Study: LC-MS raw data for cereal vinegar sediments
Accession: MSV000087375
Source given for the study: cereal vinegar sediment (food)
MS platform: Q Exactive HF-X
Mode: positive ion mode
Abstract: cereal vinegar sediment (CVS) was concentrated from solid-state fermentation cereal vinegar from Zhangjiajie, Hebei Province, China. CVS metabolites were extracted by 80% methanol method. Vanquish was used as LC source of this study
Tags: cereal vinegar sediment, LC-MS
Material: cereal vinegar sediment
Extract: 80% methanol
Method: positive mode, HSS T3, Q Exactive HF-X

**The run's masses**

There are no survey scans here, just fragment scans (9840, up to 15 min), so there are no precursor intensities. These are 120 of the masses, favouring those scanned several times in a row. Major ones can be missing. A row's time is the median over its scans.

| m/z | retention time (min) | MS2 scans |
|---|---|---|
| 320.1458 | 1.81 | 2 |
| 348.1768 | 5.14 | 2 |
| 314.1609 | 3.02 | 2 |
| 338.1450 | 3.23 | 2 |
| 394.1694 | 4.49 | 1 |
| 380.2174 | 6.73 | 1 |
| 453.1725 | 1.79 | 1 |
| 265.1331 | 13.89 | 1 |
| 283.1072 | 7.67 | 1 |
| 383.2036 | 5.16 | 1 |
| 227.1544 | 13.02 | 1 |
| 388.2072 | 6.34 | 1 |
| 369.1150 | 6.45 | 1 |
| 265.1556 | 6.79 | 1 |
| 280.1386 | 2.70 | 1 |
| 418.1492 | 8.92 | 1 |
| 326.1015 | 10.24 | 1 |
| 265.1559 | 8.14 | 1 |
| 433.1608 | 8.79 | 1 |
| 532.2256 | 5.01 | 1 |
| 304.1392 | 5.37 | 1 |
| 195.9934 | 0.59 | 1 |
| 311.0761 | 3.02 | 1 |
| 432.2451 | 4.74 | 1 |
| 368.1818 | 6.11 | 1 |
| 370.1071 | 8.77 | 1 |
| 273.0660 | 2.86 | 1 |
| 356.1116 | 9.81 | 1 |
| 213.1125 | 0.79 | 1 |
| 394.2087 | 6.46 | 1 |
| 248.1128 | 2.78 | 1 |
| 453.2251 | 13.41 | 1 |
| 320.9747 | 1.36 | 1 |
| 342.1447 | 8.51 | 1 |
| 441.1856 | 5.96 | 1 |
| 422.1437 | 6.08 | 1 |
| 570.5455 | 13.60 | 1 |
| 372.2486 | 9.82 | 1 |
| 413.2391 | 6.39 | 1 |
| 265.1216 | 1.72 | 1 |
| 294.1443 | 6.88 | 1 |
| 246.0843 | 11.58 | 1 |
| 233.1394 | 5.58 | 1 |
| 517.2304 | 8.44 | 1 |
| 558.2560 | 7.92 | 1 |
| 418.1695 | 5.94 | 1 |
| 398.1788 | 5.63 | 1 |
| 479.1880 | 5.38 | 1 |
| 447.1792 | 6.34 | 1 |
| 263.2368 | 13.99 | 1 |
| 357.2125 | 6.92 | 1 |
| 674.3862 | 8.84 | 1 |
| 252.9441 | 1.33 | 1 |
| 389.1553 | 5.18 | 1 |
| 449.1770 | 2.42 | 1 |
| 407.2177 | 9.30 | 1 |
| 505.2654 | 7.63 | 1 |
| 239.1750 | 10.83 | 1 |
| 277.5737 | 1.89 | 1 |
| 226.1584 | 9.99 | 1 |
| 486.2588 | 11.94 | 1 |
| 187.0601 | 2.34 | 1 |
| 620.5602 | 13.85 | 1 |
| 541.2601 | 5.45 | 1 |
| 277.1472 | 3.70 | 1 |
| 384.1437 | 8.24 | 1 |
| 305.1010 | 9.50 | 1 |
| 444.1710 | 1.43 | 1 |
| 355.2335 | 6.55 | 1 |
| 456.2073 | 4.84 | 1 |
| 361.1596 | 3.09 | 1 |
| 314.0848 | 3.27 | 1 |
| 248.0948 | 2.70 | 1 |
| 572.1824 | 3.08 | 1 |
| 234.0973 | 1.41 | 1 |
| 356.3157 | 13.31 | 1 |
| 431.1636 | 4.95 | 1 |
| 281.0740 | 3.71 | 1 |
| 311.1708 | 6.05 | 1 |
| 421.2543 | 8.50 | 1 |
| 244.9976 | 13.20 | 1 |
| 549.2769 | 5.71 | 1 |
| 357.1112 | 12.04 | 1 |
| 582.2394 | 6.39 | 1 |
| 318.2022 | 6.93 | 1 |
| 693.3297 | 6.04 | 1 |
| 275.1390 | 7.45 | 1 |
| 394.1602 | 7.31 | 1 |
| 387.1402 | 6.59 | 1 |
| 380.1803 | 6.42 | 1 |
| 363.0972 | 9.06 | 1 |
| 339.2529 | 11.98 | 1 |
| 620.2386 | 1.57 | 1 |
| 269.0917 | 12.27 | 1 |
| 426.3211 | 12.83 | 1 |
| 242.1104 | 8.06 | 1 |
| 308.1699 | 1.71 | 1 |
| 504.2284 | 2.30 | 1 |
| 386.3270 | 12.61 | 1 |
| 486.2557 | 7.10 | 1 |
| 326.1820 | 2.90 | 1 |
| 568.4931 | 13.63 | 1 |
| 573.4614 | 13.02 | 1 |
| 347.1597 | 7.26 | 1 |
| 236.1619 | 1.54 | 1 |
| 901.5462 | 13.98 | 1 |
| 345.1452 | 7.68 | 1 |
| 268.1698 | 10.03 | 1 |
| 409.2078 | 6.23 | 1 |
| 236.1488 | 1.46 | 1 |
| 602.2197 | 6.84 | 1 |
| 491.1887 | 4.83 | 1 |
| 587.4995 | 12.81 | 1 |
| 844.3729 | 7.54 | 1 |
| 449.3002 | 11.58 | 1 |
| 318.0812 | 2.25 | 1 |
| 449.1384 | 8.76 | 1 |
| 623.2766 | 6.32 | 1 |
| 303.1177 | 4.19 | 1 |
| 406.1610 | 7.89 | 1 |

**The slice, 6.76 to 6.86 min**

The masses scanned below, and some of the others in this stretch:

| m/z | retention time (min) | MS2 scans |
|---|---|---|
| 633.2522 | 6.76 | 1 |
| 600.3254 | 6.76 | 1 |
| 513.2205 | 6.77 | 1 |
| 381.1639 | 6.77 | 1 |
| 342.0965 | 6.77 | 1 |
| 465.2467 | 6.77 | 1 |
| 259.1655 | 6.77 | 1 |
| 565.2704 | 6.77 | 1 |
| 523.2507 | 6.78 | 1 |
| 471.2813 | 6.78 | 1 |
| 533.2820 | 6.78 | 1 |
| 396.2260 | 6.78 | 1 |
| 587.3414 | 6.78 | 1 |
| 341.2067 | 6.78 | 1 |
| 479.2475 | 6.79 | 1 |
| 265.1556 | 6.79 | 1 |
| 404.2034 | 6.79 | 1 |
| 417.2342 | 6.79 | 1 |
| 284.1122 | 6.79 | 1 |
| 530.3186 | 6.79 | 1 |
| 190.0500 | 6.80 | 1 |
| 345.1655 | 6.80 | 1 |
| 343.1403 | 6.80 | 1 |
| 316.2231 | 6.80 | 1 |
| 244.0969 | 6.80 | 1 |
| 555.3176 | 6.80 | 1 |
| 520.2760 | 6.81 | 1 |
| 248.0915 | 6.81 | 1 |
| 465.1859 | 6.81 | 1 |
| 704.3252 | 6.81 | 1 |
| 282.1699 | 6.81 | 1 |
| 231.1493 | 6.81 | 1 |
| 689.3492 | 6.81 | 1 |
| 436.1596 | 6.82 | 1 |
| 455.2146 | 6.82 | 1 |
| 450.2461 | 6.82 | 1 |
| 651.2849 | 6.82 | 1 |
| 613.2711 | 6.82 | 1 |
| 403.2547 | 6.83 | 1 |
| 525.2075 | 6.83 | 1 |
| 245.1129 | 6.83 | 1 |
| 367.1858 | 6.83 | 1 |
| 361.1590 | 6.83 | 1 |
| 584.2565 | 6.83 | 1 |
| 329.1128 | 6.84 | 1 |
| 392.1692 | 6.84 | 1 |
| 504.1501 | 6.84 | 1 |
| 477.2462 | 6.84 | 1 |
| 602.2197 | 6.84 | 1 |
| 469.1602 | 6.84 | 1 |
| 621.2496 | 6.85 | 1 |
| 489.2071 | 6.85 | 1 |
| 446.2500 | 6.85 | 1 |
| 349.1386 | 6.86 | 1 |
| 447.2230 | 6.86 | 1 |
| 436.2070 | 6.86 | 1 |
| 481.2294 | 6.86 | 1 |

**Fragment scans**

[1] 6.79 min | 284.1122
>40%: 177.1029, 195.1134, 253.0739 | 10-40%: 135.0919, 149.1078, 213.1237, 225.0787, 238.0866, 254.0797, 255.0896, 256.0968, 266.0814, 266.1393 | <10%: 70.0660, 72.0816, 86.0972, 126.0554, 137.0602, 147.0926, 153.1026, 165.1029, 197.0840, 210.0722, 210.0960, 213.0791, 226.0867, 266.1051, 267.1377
Small ions: 165.1029 C9H13N2O+, 149.1078 C9H13N2+, 135.0919 C8H11N2+, 72.0816 C4H10N+, 70.0660 C4H8N+.

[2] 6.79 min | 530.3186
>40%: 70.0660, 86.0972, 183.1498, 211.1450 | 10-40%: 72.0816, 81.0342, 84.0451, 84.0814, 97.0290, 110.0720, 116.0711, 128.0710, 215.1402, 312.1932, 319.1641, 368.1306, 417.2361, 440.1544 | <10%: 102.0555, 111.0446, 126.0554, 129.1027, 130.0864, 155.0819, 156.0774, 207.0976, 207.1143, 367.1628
C24H44N5O8+; most likely C24H43N5O8 as [M+H]+. No structure assigned. (p = 0.99).
Assigned peaks:
  70.0660 C4H8N+
  72.0816 C4H10N+
  81.0342 C5H5O+
  84.0451 C4H6NO+
  84.0814 C5H10N+
  86.0972 C5H12N+
  97.0290 C5H5O2+
  102.0555 C4H8NO2+
  110.0720 C5H8N3+
  111.0446 C6H7O2+
  116.0711 C5H10NO2+
  126.0554 C6H8NO2+
  128.0710 C6H10NO2+
  129.1027 C6H13N2O+
  130.0864 C6H12NO2+
  155.0819 C7H11N2O2+
  156.0774 C6H10N3O2+
  183.1498 C10H19N2O+
  207.0976 C7H15N2O5+
  207.1143 C11H15N2O2+
  211.1450 C11H19N2O2+
  215.1402 C10H19N2O3+
  312.1932 C15H26N3O4+
  417.2361 C18H33N4O7+ loss of C6H11NO

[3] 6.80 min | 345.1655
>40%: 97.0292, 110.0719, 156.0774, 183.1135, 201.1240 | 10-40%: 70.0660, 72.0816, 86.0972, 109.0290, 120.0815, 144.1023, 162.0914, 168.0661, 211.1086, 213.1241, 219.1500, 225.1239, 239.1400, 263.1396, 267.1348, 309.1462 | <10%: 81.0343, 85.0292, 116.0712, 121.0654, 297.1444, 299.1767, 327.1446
Tentative composition C15H25N2O7+. This scan alone may not settle the call. (p = 0.80).
Assigned peaks:
  70.0660 C4H8N+
  72.0816 C4H10N+
  81.0343 C5H5O+
  85.0292 C4H5O2+
  86.0972 C5H12N+
  97.0292 C5H5O2+
  109.0290 C6H5O2+
  116.0712 C5H10NO2+
  120.0815 C8H10N+
  121.0654 C8H9O+
  144.1023 C7H14NO2+
  162.0914 C10H12NO+ loss of C5H13NO6
  168.0661 C8H10NO3+ loss of C7H15NO4
  183.1135 C9H15N2O2+ loss of C6H10O5
  201.1240 C9H17N2O3+ loss of C6H8O4
  211.1086 C10H15N2O3+ loss of C5H10O4
  213.1241 C10H17N2O3+ loss of C5H8O4
  219.1500 C13H19N2O+ loss of C2H6O6
  225.1239 C11H17N2O3+ loss of C4H8O4
  239.1400 C12H19N2O3+ loss of C3H6O4
  263.1396 C14H19N2O3+
  267.1348 C13H19N2O4+ loss of C2H6O3
  309.1462 C15H21N2O5+ loss of 2 H2O

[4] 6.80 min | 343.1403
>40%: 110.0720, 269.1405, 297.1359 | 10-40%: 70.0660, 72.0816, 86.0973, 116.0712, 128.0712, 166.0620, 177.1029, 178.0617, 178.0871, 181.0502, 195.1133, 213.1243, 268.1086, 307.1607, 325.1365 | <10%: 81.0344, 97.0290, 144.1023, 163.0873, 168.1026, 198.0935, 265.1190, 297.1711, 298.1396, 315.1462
Neutral losses: CH2O2 to 297.1359, C2H2O3 to 269.1405, C2H5NO2 to 268.1086. Candidate ion formulas, none certain: C17H19N4O4+ 0.71. If right, neutral C17H18N4O4, [M+H]+. If C17H19N4O4+: fragments: 315.1462 C16H19N4O3+, 297.1359 C16H17N4O2+, 269.1405 C15H17N4O+, 268.1086 C15H14N3O2+, 265.1190 C13H17N2O4+, 195.1133 C10H15N2O2+, 181.0502 C9H9O4+, 178.0871 C10H12NO2+, 178.0617 C8H8N3O2+, 177.1029 C10H13N2O+, 168.1026 C9H14NO2+, 166.0620 C7H8N3O2+, 163.0873 C9H11N2O+, 144.1023 C7H14NO2+, 128.0712 C6H10NO2+, 116.0712 C5H10NO2+, 110.0720 C5H8N3+, 97.0290 C5H5O2+, 86.0973 C5H12N+, 81.0344 C5H5O+, 72.0816 C4H10N+, 70.0660 C4H8N+.

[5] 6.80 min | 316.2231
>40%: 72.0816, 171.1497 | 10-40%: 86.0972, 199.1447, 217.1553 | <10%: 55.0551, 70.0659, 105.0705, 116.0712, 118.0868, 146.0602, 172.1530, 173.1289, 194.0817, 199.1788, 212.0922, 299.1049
Likely CC(C)C(N)C(=O)NC(C(=O)NC(C(=O)O)C(C)C)C(C)C or a close isomer (C15H29N3O4, [M+H]+). (p = 0.71). Class: Polypeptides.
Assigned peaks:
  70.0659 C4H8N+
  72.0816 C4H10N+
  86.0972 C5H12N+
  105.0705 C8H9+
  171.1497 C9H19N2O+ loss of C6H11NO3
  199.1447 C10H19N2O2+ loss of C5H11NO2
  217.1553 C10H21N2O3+ loss of C5H9NO

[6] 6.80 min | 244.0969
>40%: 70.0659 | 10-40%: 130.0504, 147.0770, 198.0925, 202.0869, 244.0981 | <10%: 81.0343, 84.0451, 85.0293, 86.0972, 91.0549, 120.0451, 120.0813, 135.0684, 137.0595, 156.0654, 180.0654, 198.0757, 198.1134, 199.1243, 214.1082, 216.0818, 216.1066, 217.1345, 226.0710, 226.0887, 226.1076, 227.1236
Ion formula C14H14NO3+; adduct and structure open. (p = 0.97).
Assigned peaks:
  70.0659 C4H8N+ loss of C10H6O3
  81.0343 C5H5O+ loss of C9H9NO2
  84.0451 C4H6NO+ loss of C10H8O2
  91.0549 C7H7+ loss of C7H7NO3
  120.0813 C8H10N+ loss of C6H4O3
  130.0504 C5H8NO3+ loss of C9H6
  198.0925 C13H12NO+ loss of CH2O2
  202.0869 C12H12NO2+ loss of C2H2O
  244.0981 C14H14NO3+ (precursor)

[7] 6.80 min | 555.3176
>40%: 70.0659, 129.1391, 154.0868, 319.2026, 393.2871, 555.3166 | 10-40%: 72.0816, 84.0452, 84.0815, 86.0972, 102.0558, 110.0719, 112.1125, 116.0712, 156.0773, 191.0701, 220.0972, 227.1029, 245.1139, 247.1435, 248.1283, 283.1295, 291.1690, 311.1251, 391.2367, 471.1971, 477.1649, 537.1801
Small ions: 156.0773 C6H10N3O2+, 154.0868 C8H12NO2+, 129.1391 C7H17N2+, 116.0712 C5H10NO2+, 112.1125 C7H14N+, 110.0719 C5H8N3+, 102.0558 C4H8NO2+, 86.0972 C5H12N+, 84.0815 C5H10N+, 84.0452 C4H6NO+, 72.0816 C4H10N+, 70.0659 C4H8N+. Candidate ion formulas, none certain: C30H43N4O6+ 0.12.

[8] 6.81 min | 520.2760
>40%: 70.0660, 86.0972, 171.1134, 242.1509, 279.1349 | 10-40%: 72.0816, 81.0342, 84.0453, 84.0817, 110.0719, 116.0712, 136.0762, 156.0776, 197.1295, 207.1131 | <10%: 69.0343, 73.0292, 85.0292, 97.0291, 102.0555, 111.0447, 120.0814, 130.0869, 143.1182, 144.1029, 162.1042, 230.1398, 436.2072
Tentative composition C25H38N5O7+. (p = 0.72).
Assigned peaks:
  69.0343 C4H5O+
  70.0660 C4H8N+
  72.0816 C4H10N+
  73.0292 C3H5O2+
  81.0342 C5H5O+
  84.0453 C4H6NO+
  84.0817 C5H10N+
  85.0292 C4H5O2+
  86.0972 C5H12N+
  97.0291 C5H5O2+
  102.0555 C4H8NO2+
  110.0719 C5H8N3+
  111.0447 C6H7O2+
  116.0712 C5H10NO2+
  120.0814 C8H10N+
  130.0869 C6H12NO2+
  136.0762 C8H10NO+
  143.1182 C7H15N2O+
  144.1029 C7H14NO2+
  156.0776 C6H10N3O2+
  162.1042 C9H12N3+
  171.1134 C8H15N2O2+
  197.1295 C10H17N2O2+
  207.1131 C11H15N2O2+
  230.1398 C11H20NO4+
  242.1509 C11H20N3O3+
  279.1349 C14H19N2O4+

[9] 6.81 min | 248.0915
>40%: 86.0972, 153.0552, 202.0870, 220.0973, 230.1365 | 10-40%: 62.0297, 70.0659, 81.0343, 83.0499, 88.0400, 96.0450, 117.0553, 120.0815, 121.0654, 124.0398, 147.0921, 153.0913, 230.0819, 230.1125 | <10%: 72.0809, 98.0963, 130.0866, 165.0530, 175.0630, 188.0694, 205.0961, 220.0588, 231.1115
Ion formula C13H14NO4+; adduct and structure open. (p = 1.00).
Assigned peaks:
  70.0659 C4H8N+ loss of C9H6O4
  81.0343 C5H5O+ loss of C8H9NO3
  83.0499 C5H7O+ loss of C8H7NO3
  88.0400 C3H6NO2+ loss of C10H8O2
  96.0450 C5H6NO+ loss of C8H8O3
  117.0553 C5H9O3+ loss of C8H5NO
  120.0815 C8H10N+ loss of C5H4O4
  121.0654 C8H9O+ loss of C5H5NO3
  124.0398 C6H6NO2+ loss of C7H8O2
  153.0552 C8H9O3+ loss of C5H5NO
  202.0870 C12H12NO2+ loss of CH2O2
  220.0973 C12H14NO3+ loss of CO
  230.0819 C13H12NO3+ loss of H2O

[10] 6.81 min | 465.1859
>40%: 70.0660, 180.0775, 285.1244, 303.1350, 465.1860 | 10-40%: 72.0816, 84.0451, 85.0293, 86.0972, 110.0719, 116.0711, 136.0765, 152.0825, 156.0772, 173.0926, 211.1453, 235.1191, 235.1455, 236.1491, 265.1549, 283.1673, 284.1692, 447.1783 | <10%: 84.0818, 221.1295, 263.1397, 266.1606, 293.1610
Neutral losses: H2O to 447.1783, C6H10O5 to 303.1350, C6H12O6 to 285.1244. Small ions: 173.0926 C7H13N2O3+, 156.0772 C6H10N3O2+, 152.0825 C7H10N3O+, 136.0765 C8H10NO+, 116.0711 C5H10NO2+, 110.0719 C5H8N3+, 86.0972 C5H12N+, 85.0293 C4H5O2+, 84.0451 C4H6NO+, 72.0816 C4H10N+, 70.0660 C4H8N+.

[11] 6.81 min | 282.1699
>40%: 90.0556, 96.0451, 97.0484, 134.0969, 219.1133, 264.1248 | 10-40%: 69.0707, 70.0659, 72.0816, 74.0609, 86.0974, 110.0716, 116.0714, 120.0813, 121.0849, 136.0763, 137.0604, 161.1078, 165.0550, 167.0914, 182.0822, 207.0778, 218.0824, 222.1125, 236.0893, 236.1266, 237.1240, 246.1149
C15H24NO4+; most likely C15H23NO4 as [M+H]+. No structure assigned. (p = 0.85).
Assigned peaks:
  69.0707 C5H9+
  70.0659 C4H8N+
  72.0816 C4H10N+
  74.0609 C3H8NO+
  86.0974 C5H12N+ loss of C10H12O4
  90.0556 C3H8NO2+ loss of C12H16O2
  96.0451 C5H6NO+ loss of C10H18O3
  116.0714 C5H10NO2+ loss of C10H14O2
  120.0813 C8H10N+ loss of C7H14O4
  134.0969 C9H12N+ loss of C6H12O4
  136.0763 C8H10NO+ loss of C7H14O3
  137.0604 C8H9O2+ loss of C7H15NO2
  165.0550 C9H9O3+ loss of C6H15NO
  182.0822 C9H12NO3+ loss of C6H12O

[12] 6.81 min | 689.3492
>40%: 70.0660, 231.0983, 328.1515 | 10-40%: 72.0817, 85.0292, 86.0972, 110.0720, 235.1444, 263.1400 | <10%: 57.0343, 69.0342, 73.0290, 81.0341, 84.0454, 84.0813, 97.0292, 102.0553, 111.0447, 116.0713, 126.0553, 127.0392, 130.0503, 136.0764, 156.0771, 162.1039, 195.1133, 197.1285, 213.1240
Small ions: 156.0771 C6H10N3O2+, 136.0764 C8H10NO+, 126.0553 C6H8NO2+, 116.0713 C5H10NO2+, 110.0720 C5H8N3+, 97.0292 C5H5O2+, 86.0972 C5H12N+, 85.0292 C4H5O2+, 84.0813 C5H10N+, 81.0341 C5H5O+, 73.0290 C3H5O2+, 72.0817 C4H10N+, 57.0343 C3H5O+.

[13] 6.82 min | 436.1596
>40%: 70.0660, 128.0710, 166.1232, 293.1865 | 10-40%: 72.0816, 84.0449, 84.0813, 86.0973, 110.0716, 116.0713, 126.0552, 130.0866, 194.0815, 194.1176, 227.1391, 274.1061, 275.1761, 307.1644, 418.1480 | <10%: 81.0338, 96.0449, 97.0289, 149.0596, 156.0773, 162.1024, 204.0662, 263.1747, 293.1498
Small ions: 166.1232 C10H16NO+, 156.0773 C6H10N3O2+, 130.0866 C6H12NO2+, 128.0710 C6H10NO2+, 126.0552 C6H8NO2+, 116.0713 C5H10NO2+, 110.0716 C5H8N3+, 97.0289 C5H5O2+, 96.0449 C5H6NO+, 86.0973 C5H12N+, 84.0813 C5H10N+, 84.0449 C4H6NO+, 81.0338 C5H5O+, 72.0816 C4H10N+, 70.0660 C4H8N+.

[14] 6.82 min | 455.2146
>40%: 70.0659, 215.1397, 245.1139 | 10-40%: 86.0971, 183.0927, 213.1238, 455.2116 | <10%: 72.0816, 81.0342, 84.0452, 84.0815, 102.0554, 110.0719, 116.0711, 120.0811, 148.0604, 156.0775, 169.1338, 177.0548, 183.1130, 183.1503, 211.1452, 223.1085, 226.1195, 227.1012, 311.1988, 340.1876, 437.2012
Small ions: 156.0775 C6H10N3O2+, 116.0711 C5H10NO2+, 110.0719 C5H8N3+, 86.0971 C5H12N+, 84.0452 C4H6NO+, 72.0816 C4H10N+, 70.0659 C4H8N+.

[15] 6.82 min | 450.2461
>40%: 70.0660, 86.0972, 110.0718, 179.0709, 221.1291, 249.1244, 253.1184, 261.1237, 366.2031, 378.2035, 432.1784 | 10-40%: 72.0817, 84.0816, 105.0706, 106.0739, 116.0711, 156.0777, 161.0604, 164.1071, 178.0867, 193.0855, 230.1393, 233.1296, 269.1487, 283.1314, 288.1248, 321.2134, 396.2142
Small ions: 156.0777 C6H10N3O2+, 116.0711 C5H10NO2+, 110.0718 C5H8N3+, 105.0706 C8H9+, 86.0972 C5H12N+, 84.0816 C5H10N+, 70.0660 C4H8N+.

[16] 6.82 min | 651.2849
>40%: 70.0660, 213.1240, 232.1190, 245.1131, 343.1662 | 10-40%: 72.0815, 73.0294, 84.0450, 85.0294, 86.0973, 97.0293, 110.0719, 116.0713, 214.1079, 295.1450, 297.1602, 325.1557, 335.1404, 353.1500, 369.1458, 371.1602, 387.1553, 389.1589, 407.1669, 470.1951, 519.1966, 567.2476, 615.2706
Small ions: 116.0713 C5H10NO2+, 110.0719 C5H8N3+, 97.0293 C5H5O2+, 86.0973 C5H12N+, 84.0450 C4H6NO+, 72.0815 C4H10N+, 70.0660 C4H8N+.

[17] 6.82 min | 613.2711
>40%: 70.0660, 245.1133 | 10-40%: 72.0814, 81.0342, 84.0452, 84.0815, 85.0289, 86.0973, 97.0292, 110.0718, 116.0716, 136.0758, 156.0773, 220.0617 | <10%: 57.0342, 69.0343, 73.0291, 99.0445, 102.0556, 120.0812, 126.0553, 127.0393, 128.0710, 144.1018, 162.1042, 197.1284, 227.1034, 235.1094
Small ions: 156.0773 C6H10N3O2+, 128.0710 C6H10NO2+, 127.0393 C6H7O3+, 126.0553 C6H8NO2+, 120.0812 C8H10N+, 116.0716 C5H10NO2+, 110.0718 C5H8N3+, 102.0556 C4H8NO2+, 99.0445 C5H7O2+, 97.0292 C5H5O2+, 86.0973 C5H12N+, 85.0289 C4H5O2+, 84.0815 C5H10N+, 84.0452 C4H6NO+, 81.0342 C5H5O+, 73.0291 C3H5O2+, 72.0814 C4H10N+, 70.0660 C4H8N+, 69.0343 C4H5O+, 57.0342 C3H5O+.

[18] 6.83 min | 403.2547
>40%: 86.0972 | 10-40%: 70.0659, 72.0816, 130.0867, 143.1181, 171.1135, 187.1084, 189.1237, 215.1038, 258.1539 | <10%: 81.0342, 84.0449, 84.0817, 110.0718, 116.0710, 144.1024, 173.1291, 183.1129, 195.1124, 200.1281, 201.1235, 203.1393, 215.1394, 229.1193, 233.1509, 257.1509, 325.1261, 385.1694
Small ions: 171.1135 C8H15N2O2+, 144.1024 C7H14NO2+, 143.1181 C7H15N2O+, 130.0867 C6H12NO2+, 110.0718 C5H8N3+, 86.0972 C5H12N+, 72.0816 C4H10N+, 70.0659 C4H8N+. Candidate ion formulas, none certain: C18H35N4O6+ 0.44.

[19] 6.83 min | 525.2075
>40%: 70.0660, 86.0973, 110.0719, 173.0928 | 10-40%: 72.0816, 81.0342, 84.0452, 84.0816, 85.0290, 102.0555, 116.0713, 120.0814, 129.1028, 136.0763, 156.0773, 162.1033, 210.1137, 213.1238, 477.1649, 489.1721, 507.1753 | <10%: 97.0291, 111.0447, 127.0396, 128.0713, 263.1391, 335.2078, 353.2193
Small ions: 173.0928 C7H13N2O3+, 162.1033 C9H12N3+, 156.0773 C6H10N3O2+, 136.0763 C8H10NO+, 129.1028 C6H13N2O+, 128.0713 C6H10NO2+, 127.0396 C6H7O3+, 120.0814 C8H10N+, 116.0713 C5H10NO2+, 111.0447 C6H7O2+, 110.0719 C5H8N3+, 102.0555 C4H8NO2+, 97.0291 C5H5O2+, 86.0973 C5H12N+, 85.0290 C4H5O2+, 84.0816 C5H10N+, 84.0452 C4H6NO+, 81.0342 C5H5O+, 72.0816 C4H10N+, 70.0660 C4H8N+.

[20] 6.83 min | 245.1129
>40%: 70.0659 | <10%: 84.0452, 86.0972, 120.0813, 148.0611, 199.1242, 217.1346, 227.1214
Level 3: related to the [M+H]+ ion of Isoleucylglutamate, CCC(C)C(N)C(=O)NC(CCC(=O)O)C(=O)O, with -CH4 (-16.0313 Da). 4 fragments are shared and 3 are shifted. Likely C10H16N2O5, observed as [M+H]+. The link is tentative.
Assigned peaks:
  70.0659 C4H8N+ loss of C6H9NO5
  84.0452 C4H6NO+ loss of C6H11NO4
  86.0972 C5H12N+ loss of C5H5NO5
  120.0813 C8H10N+ loss of C2H7NO5
  148.0611 C5H10NO4+ loss of C5H7NO

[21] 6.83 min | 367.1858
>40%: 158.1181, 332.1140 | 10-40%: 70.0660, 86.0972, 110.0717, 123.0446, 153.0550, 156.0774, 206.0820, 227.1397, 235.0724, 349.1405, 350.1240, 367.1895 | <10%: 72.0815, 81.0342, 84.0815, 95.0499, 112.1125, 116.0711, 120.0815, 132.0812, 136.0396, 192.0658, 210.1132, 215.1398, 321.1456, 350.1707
C18H27N2O6+; most likely C18H26N2O6 as [M+H]+. No structure assigned. (p = 0.84).
Assigned peaks:
  70.0660 C4H8N+
  72.0815 C4H10N+
  81.0342 C5H5O+
  84.0815 C5H10N+
  86.0972 C5H12N+
  95.0499 C6H7O+
  112.1125 C7H14N+
  116.0711 C5H10NO2+
  120.0815 C8H10N+
  123.0446 C7H7O2+
  132.0812 C9H10N+
  136.0396 C7H6NO2+
  153.0550 C8H9O3+
  158.1181 C8H16NO2+
  192.0658 C10H10NO3+ loss of C8H17NO3
  206.0820 C11H12NO3+ loss of C7H15NO3
  210.1132 C11H16NO3+ loss of C7H11NO3
  215.1398 C10H19N2O3+ loss of C8H8O3
  227.1397 C11H19N2O3+ loss of C7H8O3
  235.0724 C11H11N2O4+ loss of C7H16O2
  321.1456 C16H21N2O5+ loss of C2H6O
  367.1895 C18H27N2O6+ (precursor)

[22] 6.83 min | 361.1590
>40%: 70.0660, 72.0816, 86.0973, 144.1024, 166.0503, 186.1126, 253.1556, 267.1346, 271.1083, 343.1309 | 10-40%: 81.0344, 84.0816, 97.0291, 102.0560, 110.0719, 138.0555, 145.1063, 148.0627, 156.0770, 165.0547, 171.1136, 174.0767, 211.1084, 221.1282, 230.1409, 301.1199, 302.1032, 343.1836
Small ions: 171.1136 C8H15N2O2+, 156.0770 C6H10N3O2+, 148.0627 C6H6N5+, 144.1024 C7H14NO2+, 138.0555 C7H8NO2+, 110.0719 C5H8N3+, 102.0560 C4H8NO2+, 97.0291 C5H5O2+, 86.0973 C5H12N+, 84.0816 C5H10N+, 81.0344 C5H5O+, 72.0816 C4H10N+, 70.0660 C4H8N+.

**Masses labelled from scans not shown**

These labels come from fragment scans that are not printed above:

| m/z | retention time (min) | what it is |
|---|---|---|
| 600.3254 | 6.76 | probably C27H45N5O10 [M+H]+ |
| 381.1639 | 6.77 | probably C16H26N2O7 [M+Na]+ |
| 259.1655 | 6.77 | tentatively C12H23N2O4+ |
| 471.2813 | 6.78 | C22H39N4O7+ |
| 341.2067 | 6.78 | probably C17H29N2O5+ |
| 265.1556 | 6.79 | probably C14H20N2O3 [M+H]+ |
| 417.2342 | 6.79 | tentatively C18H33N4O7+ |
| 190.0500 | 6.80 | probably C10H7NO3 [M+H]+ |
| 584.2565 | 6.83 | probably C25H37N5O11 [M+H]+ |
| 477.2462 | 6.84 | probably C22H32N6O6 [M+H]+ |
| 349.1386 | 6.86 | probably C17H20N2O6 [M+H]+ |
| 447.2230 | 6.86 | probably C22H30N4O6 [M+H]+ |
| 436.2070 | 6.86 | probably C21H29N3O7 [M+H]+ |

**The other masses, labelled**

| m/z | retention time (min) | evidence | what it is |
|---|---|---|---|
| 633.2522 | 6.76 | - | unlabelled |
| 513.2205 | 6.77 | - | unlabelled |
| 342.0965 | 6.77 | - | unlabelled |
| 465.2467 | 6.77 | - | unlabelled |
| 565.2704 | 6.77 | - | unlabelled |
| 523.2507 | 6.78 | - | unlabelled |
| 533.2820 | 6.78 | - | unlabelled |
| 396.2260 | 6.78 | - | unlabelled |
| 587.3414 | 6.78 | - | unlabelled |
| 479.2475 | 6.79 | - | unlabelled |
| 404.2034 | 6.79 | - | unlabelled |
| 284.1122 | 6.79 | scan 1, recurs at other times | unlabelled (perhaps background, or a peak's tail) |
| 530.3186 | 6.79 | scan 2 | probably C24H43N5O8 [M+H]+ |
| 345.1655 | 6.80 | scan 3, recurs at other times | tentatively C15H25N2O7+ (perhaps background, or a peak's tail) |
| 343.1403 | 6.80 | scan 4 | unlabelled |
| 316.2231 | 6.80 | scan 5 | likely CC(C)C(N)C(=O)NC(C(=O)NC(C(=O)O)C(C)C)C(C)C or an isomer, C15H29N3O4 [M+H]+ |
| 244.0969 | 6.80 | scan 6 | C14H14NO3+ |
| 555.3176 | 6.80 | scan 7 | unlabelled |
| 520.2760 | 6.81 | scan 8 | tentatively C25H38N5O7+ |
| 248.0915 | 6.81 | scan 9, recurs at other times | C13H14NO4+ (perhaps background, or a peak's tail) |
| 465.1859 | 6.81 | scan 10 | unlabelled |
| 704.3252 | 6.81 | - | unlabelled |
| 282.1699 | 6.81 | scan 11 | probably C15H23NO4 [M+H]+ |
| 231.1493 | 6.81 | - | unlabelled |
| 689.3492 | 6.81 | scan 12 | unlabelled |
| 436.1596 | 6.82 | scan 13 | unlabelled |
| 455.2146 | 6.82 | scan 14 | unlabelled |
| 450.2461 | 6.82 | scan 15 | unlabelled |
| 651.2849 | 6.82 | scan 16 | unlabelled |
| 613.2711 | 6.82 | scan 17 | unlabelled |
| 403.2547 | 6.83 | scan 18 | unlabelled |
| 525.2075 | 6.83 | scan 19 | unlabelled |
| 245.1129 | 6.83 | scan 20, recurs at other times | probably C10H16N2O5 [M+H]+ (perhaps background, or a peak's tail) |
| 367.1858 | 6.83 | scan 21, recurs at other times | probably C18H26N2O6 [M+H]+ (perhaps background, or a peak's tail) |
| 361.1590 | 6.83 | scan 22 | unlabelled |
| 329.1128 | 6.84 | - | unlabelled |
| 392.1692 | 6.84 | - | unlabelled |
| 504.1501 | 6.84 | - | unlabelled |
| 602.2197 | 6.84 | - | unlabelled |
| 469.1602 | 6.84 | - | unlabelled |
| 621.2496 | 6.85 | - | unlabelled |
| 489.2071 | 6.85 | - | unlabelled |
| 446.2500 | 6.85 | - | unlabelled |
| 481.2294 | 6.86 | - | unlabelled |